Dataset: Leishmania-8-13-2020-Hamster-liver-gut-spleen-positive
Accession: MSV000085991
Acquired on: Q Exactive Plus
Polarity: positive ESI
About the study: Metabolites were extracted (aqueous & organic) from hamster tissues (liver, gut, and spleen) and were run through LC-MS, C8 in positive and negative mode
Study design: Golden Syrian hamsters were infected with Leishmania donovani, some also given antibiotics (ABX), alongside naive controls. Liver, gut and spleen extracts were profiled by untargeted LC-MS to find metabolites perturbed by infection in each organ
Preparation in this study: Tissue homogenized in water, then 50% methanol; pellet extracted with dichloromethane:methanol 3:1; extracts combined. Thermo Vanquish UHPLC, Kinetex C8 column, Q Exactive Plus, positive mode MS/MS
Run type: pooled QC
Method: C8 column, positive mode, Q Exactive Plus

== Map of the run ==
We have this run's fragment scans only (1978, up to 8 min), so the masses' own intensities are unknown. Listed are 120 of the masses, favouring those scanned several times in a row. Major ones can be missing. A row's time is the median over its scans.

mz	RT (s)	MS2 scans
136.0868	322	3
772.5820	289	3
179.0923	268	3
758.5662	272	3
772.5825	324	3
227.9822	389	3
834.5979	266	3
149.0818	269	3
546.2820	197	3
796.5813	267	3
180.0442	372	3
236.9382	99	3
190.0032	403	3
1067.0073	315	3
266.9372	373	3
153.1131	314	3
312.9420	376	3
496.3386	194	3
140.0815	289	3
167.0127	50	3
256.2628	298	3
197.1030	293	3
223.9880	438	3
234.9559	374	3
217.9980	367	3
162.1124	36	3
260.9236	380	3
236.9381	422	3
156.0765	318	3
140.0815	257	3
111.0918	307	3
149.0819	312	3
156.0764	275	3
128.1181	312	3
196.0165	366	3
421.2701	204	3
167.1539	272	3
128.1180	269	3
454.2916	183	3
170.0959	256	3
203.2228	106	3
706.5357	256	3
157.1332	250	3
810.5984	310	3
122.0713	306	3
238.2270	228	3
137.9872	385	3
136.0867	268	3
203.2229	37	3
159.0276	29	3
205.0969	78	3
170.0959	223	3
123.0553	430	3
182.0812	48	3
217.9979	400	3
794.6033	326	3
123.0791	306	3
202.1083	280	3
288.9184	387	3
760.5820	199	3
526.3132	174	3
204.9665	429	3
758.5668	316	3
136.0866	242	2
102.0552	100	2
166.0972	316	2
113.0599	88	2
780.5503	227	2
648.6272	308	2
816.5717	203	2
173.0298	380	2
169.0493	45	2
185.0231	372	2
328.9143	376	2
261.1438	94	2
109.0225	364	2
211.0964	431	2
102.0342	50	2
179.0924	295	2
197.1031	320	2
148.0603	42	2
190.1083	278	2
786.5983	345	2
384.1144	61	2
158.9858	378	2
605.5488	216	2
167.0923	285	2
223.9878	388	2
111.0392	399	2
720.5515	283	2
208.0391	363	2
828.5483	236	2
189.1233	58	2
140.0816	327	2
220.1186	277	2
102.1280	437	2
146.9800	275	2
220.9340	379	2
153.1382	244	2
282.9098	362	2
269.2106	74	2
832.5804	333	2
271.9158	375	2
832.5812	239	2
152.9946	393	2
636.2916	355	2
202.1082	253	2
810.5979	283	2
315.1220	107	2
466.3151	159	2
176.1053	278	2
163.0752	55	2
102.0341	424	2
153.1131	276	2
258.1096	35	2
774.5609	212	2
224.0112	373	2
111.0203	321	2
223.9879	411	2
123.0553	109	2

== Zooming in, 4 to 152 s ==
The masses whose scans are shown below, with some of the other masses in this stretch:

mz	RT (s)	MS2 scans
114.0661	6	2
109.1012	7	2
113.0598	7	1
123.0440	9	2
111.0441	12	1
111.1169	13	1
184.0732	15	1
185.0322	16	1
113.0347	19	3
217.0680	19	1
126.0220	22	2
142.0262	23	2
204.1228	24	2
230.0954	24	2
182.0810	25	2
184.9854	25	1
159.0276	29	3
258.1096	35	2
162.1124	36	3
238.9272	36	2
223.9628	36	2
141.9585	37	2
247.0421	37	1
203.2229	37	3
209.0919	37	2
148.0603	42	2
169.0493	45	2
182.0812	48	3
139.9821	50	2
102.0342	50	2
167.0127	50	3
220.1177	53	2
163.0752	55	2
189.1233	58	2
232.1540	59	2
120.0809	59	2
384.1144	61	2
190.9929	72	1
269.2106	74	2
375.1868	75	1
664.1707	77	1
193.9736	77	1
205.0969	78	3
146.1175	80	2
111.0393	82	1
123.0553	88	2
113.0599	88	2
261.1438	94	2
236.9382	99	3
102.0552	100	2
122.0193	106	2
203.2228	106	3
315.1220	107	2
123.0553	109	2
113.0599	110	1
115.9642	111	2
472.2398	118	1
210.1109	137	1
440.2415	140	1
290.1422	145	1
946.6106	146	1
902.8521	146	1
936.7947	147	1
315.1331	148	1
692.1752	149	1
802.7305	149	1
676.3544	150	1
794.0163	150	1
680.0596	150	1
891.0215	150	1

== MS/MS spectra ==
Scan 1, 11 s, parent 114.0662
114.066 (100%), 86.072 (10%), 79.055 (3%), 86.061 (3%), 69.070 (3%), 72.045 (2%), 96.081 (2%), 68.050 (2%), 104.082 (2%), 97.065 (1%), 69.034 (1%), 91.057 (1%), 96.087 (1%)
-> Tentatively Creatinine, CN1CC(=O)NC1=N or a related isomer (C4H7N3O, [M+H]+).

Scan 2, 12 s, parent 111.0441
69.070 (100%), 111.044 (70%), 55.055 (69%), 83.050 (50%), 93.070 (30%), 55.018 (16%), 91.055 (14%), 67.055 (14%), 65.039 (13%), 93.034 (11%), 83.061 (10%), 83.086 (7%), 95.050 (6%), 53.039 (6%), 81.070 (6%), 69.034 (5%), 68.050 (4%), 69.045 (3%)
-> C6H7O2+; most likely C6H6O2 as [M+H]+. No structure assigned.
Assigned peaks:
- 111.044 precursor
- 93.034 C6H5O+ (loss of H2O)
- 83.050 C5H7O+ (loss of CO)
- 69.034 C4H5O+ (loss of C2H2O)
- 67.055 C5H7+ (loss of CO2)
- 65.039 C5H5+ (loss of CH2O2)
- 55.055 C4H7+ (loss of C2O2)
- 55.018 C3H3O+ (loss of C3H4O)
- 53.039 C4H5+ (loss of C2H2O2)

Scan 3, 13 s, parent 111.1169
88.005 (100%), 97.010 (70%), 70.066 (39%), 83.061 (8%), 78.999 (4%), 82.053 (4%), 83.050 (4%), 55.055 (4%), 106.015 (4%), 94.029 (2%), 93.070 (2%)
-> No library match. No confident formula.

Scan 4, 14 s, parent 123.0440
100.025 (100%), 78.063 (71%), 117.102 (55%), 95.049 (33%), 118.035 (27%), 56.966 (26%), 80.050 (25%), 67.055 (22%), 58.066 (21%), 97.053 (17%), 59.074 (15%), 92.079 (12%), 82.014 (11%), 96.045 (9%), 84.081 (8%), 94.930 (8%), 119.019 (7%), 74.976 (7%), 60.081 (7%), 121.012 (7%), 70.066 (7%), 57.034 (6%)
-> Ion formula probably C7H7O2+. Much of the strong signal is not assigned to this ion.

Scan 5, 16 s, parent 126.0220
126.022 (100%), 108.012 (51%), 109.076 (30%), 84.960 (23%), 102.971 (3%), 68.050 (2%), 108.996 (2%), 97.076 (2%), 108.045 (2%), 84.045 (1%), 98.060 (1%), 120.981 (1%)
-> [M+H]+ of C2H7NO3S: Taurine, NCCS(=O)(=O)O.

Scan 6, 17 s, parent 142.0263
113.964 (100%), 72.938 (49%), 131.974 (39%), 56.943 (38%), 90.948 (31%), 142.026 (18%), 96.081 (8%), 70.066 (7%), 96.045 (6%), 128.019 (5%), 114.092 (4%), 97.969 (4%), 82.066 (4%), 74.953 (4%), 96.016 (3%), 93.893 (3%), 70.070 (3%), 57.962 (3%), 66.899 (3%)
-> Likely inorganic or metal-containing ion.

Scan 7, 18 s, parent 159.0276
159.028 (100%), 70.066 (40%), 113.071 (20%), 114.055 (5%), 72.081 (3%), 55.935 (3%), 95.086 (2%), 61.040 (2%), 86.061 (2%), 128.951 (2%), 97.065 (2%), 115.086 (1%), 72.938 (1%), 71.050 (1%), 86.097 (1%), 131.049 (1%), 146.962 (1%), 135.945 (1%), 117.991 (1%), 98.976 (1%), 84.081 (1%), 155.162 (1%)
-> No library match. No confident formula.

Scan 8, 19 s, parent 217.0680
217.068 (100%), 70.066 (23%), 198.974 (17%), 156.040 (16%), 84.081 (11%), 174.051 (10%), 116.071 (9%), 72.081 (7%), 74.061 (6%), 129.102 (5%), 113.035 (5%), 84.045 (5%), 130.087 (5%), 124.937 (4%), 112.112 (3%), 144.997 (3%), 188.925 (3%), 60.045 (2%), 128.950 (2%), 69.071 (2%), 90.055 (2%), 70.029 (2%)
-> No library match. No confident formula. Low-mass fragments fit 113.035 C4H5N2O2+, 84.045 C4H6NO+. Often a marker: 84.045 (glutamate or glutamine fragment); isomers are possible.

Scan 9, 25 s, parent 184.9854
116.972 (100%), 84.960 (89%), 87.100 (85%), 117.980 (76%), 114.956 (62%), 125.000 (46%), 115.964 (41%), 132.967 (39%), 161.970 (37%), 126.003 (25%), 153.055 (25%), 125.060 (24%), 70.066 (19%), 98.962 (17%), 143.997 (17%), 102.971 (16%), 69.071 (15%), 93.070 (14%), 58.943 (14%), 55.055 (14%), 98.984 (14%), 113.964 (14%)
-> Likely inorganic or metal-containing ion. This scan alone may not settle the call.

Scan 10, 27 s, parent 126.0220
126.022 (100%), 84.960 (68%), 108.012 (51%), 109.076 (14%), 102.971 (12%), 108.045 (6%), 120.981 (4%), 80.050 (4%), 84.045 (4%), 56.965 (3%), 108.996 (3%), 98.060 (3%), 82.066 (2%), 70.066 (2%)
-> [M+H]+ of C2H7NO3S: Taurine, NCCS(=O)(=O)O.

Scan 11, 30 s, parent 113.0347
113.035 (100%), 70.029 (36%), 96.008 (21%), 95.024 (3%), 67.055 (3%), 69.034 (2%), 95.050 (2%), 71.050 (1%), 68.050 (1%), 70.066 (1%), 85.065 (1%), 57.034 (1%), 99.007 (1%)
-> [M+H]+ of C4H4N2O2; best candidate, uncertain: Uracil, O=c1cc[nH]c(=O)[nH]1.
Assigned peaks:
- 113.035 precursor
- 96.008 C4H2NO2+ (loss of NH3)
- 95.024 C4H3N2O+ (loss of H2O)
- 70.029 C3H4NO+ (loss of HNCO)
Structure candidates for C4H4N2O2 [M+H]+, most likely first:
- 0.67 Uracil, O=c1cc[nH]c(=O)[nH]1
- 0.33 something else

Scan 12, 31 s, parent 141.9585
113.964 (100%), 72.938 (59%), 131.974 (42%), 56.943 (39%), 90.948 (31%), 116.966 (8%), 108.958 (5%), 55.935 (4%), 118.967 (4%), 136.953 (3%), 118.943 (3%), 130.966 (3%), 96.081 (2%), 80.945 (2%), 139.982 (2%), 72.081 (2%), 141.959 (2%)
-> Likely inorganic or metal-containing ion.

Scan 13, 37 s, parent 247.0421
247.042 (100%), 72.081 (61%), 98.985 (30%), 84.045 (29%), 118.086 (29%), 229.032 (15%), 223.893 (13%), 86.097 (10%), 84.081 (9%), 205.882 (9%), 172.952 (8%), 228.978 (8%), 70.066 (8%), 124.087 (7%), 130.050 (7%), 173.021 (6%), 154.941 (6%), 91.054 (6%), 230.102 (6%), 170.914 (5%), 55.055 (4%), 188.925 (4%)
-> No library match. No confident formula. Neutral losses: H2O to 229.032. Low-mass fragments fit 91.054 C7H7+.

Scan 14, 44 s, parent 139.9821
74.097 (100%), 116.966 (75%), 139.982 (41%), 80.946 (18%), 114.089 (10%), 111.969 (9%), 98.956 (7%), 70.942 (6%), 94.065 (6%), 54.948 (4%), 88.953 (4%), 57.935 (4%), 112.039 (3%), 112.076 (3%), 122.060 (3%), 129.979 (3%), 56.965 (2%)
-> Likely inorganic or metal-containing ion.

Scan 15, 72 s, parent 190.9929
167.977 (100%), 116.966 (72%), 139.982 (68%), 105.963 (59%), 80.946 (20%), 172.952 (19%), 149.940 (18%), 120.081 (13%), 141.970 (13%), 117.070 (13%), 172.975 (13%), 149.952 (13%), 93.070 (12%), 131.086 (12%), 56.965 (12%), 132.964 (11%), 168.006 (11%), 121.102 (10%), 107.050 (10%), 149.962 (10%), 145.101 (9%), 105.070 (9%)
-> Likely inorganic or metal-containing ion.

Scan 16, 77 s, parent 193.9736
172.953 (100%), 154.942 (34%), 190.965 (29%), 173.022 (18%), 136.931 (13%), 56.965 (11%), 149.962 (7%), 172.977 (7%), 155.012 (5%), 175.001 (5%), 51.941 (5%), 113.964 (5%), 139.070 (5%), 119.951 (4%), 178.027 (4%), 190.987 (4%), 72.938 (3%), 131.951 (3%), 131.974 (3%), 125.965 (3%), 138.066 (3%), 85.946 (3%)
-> Likely inorganic or metal-containing ion.

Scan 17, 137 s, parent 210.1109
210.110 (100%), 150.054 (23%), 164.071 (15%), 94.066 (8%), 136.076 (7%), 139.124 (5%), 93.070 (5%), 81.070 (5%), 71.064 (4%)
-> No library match. No confident formula. Neutral losses: C2H6O to 164.071. Low-mass fragments fit 94.066 C6H8N+, 93.070 C7H9+, 81.070 C6H9+.

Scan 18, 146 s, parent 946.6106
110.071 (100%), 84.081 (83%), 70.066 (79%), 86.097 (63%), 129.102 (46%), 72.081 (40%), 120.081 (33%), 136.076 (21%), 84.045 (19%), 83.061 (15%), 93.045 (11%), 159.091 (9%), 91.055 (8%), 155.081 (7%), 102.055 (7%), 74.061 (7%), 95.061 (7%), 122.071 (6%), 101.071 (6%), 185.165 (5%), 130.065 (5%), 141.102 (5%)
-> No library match. No confident formula. Low-mass fragments fit 159.091 C10H11N2+, 122.071 C6H8N3+, 120.081 C8H10N+, 110.071 C5H8N3+, 102.055 C4H8NO2+, 101.071 C4H9N2O+, 95.061 C5H7N2+, 93.045 C5H5N2+, 91.055 C7H7+, 86.097 C5H12N+, 84.081 C5H10N+, 84.045 C4H6NO+, 83.061 C4H7N2+, 74.061 C3H8NO+, 72.081 C4H10N+, 70.066 C4H8N+. Often a marker: 120.081 (phenylalanine immonium), 110.071 (histidine immonium), 86.097 (leucine or isoleucine immonium); isomers are possible.

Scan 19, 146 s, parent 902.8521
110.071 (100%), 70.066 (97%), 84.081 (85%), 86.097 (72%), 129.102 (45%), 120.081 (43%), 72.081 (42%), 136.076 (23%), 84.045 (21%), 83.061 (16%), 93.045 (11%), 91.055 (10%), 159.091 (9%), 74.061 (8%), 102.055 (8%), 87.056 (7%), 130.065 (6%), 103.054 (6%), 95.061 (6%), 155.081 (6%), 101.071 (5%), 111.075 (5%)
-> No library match. No confident formula. Low-mass fragments fit 159.091 C10H11N2+, 130.065 C9H8N+, 120.081 C8H10N+, 110.071 C5H8N3+, 103.054 C8H7+, 102.055 C4H8NO2+, 101.071 C4H9N2O+, 95.061 C5H7N2+, 93.045 C5H5N2+, 91.055 C7H7+, 87.056 C3H7N2O+, 86.097 C5H12N+, 84.081 C5H10N+, 84.045 C4H6NO+, 83.061 C4H7N2+, 74.061 C3H8NO+, 72.081 C4H10N+, 70.066 C4H8N+. Often a marker: 120.081 (phenylalanine immonium), 110.071 (histidine immonium), 86.097 (leucine or isoleucine immonium); isomers are possible.

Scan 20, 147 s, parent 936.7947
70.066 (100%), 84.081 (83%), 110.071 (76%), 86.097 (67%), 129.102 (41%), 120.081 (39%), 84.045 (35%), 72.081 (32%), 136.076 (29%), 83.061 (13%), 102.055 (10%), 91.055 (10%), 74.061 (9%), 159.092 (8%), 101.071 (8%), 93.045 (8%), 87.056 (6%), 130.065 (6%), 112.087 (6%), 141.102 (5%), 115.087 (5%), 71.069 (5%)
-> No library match. No confident formula. Low-mass fragments fit 159.092 C10H11N2+, 130.065 C9H8N+, 120.081 C8H10N+, 115.087 C5H11N2O+, 112.087 C5H10N3+, 110.071 C5H8N3+, 102.055 C4H8NO2+, 101.071 C4H9N2O+, 93.045 C5H5N2+, 91.055 C7H7+, 87.056 C3H7N2O+, 86.097 C5H12N+, 84.081 C5H10N+, 84.045 C4H6NO+, 83.061 C4H7N2+, 74.061 C3H8NO+, 72.081 C4H10N+, 70.066 C4H8N+. Often a marker: 120.081 (phenylalanine immonium), 110.071 (histidine immonium), 86.097 (leucine or isoleucine immonium); isomers are possible.

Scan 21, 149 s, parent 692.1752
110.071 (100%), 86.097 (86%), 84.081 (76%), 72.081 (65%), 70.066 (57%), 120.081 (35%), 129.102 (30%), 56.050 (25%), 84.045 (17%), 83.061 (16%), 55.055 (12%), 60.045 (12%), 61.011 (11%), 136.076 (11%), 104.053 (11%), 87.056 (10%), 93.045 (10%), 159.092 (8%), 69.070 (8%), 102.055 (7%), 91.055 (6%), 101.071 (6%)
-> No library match. No confident formula. Low-mass fragments fit 159.092 C10H11N2+, 120.081 C8H10N+, 110.071 C5H8N3+, 102.055 C4H8NO2+, 101.071 C4H9N2O+, 93.045 C5H5N2+, 91.055 C7H7+, 87.056 C3H7N2O+, 86.097 C5H12N+, 84.081 C5H10N+, 84.045 C4H6NO+, 83.061 C4H7N2+, 72.081 C4H10N+, 70.066 C4H8N+, 69.070 C5H9+, 60.045 C2H6NO+, 56.050 C3H6N+, 55.055 C4H7+. Often a marker: 120.081 (phenylalanine immonium), 110.071 (histidine immonium), 86.097 (leucine or isoleucine immonium); isomers are possible.

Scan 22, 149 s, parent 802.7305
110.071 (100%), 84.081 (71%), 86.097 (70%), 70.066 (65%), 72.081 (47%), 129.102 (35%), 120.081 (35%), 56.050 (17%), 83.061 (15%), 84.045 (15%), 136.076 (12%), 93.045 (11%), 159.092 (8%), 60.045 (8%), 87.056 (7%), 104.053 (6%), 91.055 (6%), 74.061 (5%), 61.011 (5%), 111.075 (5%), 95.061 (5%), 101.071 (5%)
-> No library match. No confident formula. Low-mass fragments fit 159.092 C10H11N2+, 120.081 C8H10N+, 110.071 C5H8N3+, 101.071 C4H9N2O+, 95.061 C5H7N2+, 93.045 C5H5N2+, 91.055 C7H7+, 87.056 C3H7N2O+, 86.097 C5H12N+, 84.081 C5H10N+, 84.045 C4H6NO+, 83.061 C4H7N2+, 74.061 C3H8NO+, 72.081 C4H10N+, 70.066 C4H8N+, 60.045 C2H6NO+, 56.050 C3H6N+. Often a marker: 120.081 (phenylalanine immonium), 110.071 (histidine immonium), 86.097 (leucine or isoleucine immonium); isomers are possible.

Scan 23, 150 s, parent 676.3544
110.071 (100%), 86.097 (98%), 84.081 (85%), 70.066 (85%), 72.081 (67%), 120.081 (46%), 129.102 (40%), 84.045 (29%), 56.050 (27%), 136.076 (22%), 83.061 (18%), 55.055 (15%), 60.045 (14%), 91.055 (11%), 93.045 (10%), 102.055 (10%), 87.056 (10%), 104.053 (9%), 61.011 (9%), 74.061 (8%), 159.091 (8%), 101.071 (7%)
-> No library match. No confident formula. Low-mass fragments fit 159.091 C10H11N2+, 136.076 C8H10NO+, 120.081 C8H10N+, 110.071 C5H8N3+, 102.055 C4H8NO2+, 101.071 C4H9N2O+, 93.045 C5H5N2+, 91.055 C7H7+, 87.056 C3H7N2O+, 86.097 C5H12N+, 84.081 C5H10N+, 84.045 C4H6NO+, 83.061 C4H7N2+, 74.061 C3H8NO+, 72.081 C4H10N+, 70.066 C4H8N+, 60.045 C2H6NO+, 56.050 C3H6N+, 55.055 C4H7+. Often a marker: 136.076 (tyrosine immonium), 120.081 (phenylalanine immonium), 110.071 (histidine immonium); isomers are possible.

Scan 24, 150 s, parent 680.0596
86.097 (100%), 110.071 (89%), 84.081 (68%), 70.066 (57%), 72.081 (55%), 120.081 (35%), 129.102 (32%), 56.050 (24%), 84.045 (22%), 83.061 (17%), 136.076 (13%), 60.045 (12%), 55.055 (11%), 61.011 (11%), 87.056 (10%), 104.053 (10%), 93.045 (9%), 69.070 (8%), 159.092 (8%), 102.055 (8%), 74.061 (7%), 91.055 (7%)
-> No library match. No confident formula. Low-mass fragments fit 159.092 C10H11N2+, 120.081 C8H10N+, 110.071 C5H8N3+, 102.055 C4H8NO2+, 93.045 C5H5N2+, 91.055 C7H7+, 87.056 C3H7N2O+, 86.097 C5H12N+, 84.081 C5H10N+, 84.045 C4H6NO+, 83.061 C4H7N2+, 74.061 C3H8NO+, 72.081 C4H10N+, 70.066 C4H8N+, 69.070 C5H9+, 60.045 C2H6NO+, 56.050 C3H6N+, 55.055 C4H7+. Often a marker: 120.081 (phenylalanine immonium), 110.071 (histidine immonium), 86.097 (leucine or isoleucine immonium); isomers are possible.

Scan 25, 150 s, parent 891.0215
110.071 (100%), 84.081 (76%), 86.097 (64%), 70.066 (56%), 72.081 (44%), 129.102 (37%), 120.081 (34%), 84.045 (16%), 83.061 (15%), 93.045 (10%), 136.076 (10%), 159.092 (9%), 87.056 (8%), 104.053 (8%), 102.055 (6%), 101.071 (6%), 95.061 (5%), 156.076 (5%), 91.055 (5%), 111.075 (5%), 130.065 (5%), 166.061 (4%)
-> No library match. No confident formula. Low-mass fragments fit 159.092 C10H11N2+, 156.076 C6H10N3O2+, 120.081 C8H10N+, 110.071 C5H8N3+, 102.055 C4H8NO2+, 101.071 C4H9N2O+, 95.061 C5H7N2+, 93.045 C5H5N2+, 87.056 C3H7N2O+, 86.097 C5H12N+, 84.081 C5H10N+, 84.045 C4H6NO+, 83.061 C4H7N2+, 72.081 C4H10N+, 70.066 C4H8N+. Often a marker: 120.081 (phenylalanine immonium), 110.071 (histidine immonium), 86.097 (leucine or isoleucine immonium); isomers are possible.

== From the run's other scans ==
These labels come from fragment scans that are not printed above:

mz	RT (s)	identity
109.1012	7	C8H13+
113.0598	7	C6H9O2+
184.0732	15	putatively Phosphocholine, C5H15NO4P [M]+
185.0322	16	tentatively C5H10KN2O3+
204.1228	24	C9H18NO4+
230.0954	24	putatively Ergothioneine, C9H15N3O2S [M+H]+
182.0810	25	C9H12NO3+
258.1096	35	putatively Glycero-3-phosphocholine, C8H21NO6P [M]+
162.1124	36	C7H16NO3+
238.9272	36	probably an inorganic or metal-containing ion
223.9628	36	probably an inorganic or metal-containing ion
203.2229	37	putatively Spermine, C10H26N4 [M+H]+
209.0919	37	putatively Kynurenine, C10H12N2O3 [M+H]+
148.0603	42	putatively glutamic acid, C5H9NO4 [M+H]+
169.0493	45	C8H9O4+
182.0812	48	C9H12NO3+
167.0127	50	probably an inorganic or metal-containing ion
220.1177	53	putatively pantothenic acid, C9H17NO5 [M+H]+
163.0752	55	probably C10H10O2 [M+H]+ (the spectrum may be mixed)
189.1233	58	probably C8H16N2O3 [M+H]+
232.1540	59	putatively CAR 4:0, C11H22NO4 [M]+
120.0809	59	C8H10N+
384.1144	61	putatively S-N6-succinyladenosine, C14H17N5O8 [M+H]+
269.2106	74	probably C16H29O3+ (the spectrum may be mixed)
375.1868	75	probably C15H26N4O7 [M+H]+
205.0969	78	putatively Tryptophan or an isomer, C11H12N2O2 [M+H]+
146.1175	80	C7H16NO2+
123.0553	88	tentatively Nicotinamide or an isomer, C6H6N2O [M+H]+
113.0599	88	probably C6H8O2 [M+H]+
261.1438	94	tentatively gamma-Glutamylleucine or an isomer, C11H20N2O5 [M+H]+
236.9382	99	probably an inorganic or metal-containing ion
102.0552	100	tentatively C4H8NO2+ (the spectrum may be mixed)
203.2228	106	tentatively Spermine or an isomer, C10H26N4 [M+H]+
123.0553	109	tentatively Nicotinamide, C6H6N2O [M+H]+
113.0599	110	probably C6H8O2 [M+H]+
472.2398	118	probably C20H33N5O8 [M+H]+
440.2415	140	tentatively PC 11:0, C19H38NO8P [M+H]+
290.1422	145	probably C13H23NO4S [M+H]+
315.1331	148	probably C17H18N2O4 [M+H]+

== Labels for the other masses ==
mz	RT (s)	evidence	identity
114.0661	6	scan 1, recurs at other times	tentatively Creatinine or an isomer, C4H7N3O [M+H]+ (perhaps background, or a peak's tail)
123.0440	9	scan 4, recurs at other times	tentatively C7H7O2+ (the spectrum may be mixed) (perhaps background, or a peak's tail)
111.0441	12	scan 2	probably C6H6O2 [M+H]+
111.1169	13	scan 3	no label
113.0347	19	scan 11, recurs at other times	tentatively Uracil, C4H4N2O2 [M+H]+ (perhaps background, or a peak's tail)
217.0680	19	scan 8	no label
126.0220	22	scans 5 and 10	likely Taurine, C2H7NO3S [M+H]+
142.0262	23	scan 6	probably an inorganic or metal-containing ion
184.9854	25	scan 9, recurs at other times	probably an inorganic or metal-containing ion (perhaps background, or a peak's tail)
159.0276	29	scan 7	no label
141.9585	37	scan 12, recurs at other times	probably an inorganic or metal-containing ion (perhaps background, or a peak's tail)
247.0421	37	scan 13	no label
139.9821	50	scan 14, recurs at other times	probably an inorganic or metal-containing ion (perhaps background, or a peak's tail)
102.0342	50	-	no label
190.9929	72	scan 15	probably an inorganic or metal-containing ion
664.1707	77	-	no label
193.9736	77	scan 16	probably an inorganic or metal-containing ion
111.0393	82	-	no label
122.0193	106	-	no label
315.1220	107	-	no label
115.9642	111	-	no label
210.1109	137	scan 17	no label
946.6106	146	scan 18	no label
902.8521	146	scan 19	no label
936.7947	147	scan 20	no label
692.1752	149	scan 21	no label
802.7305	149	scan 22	no label
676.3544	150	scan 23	no label
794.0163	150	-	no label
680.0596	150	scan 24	no label
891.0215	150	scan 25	no label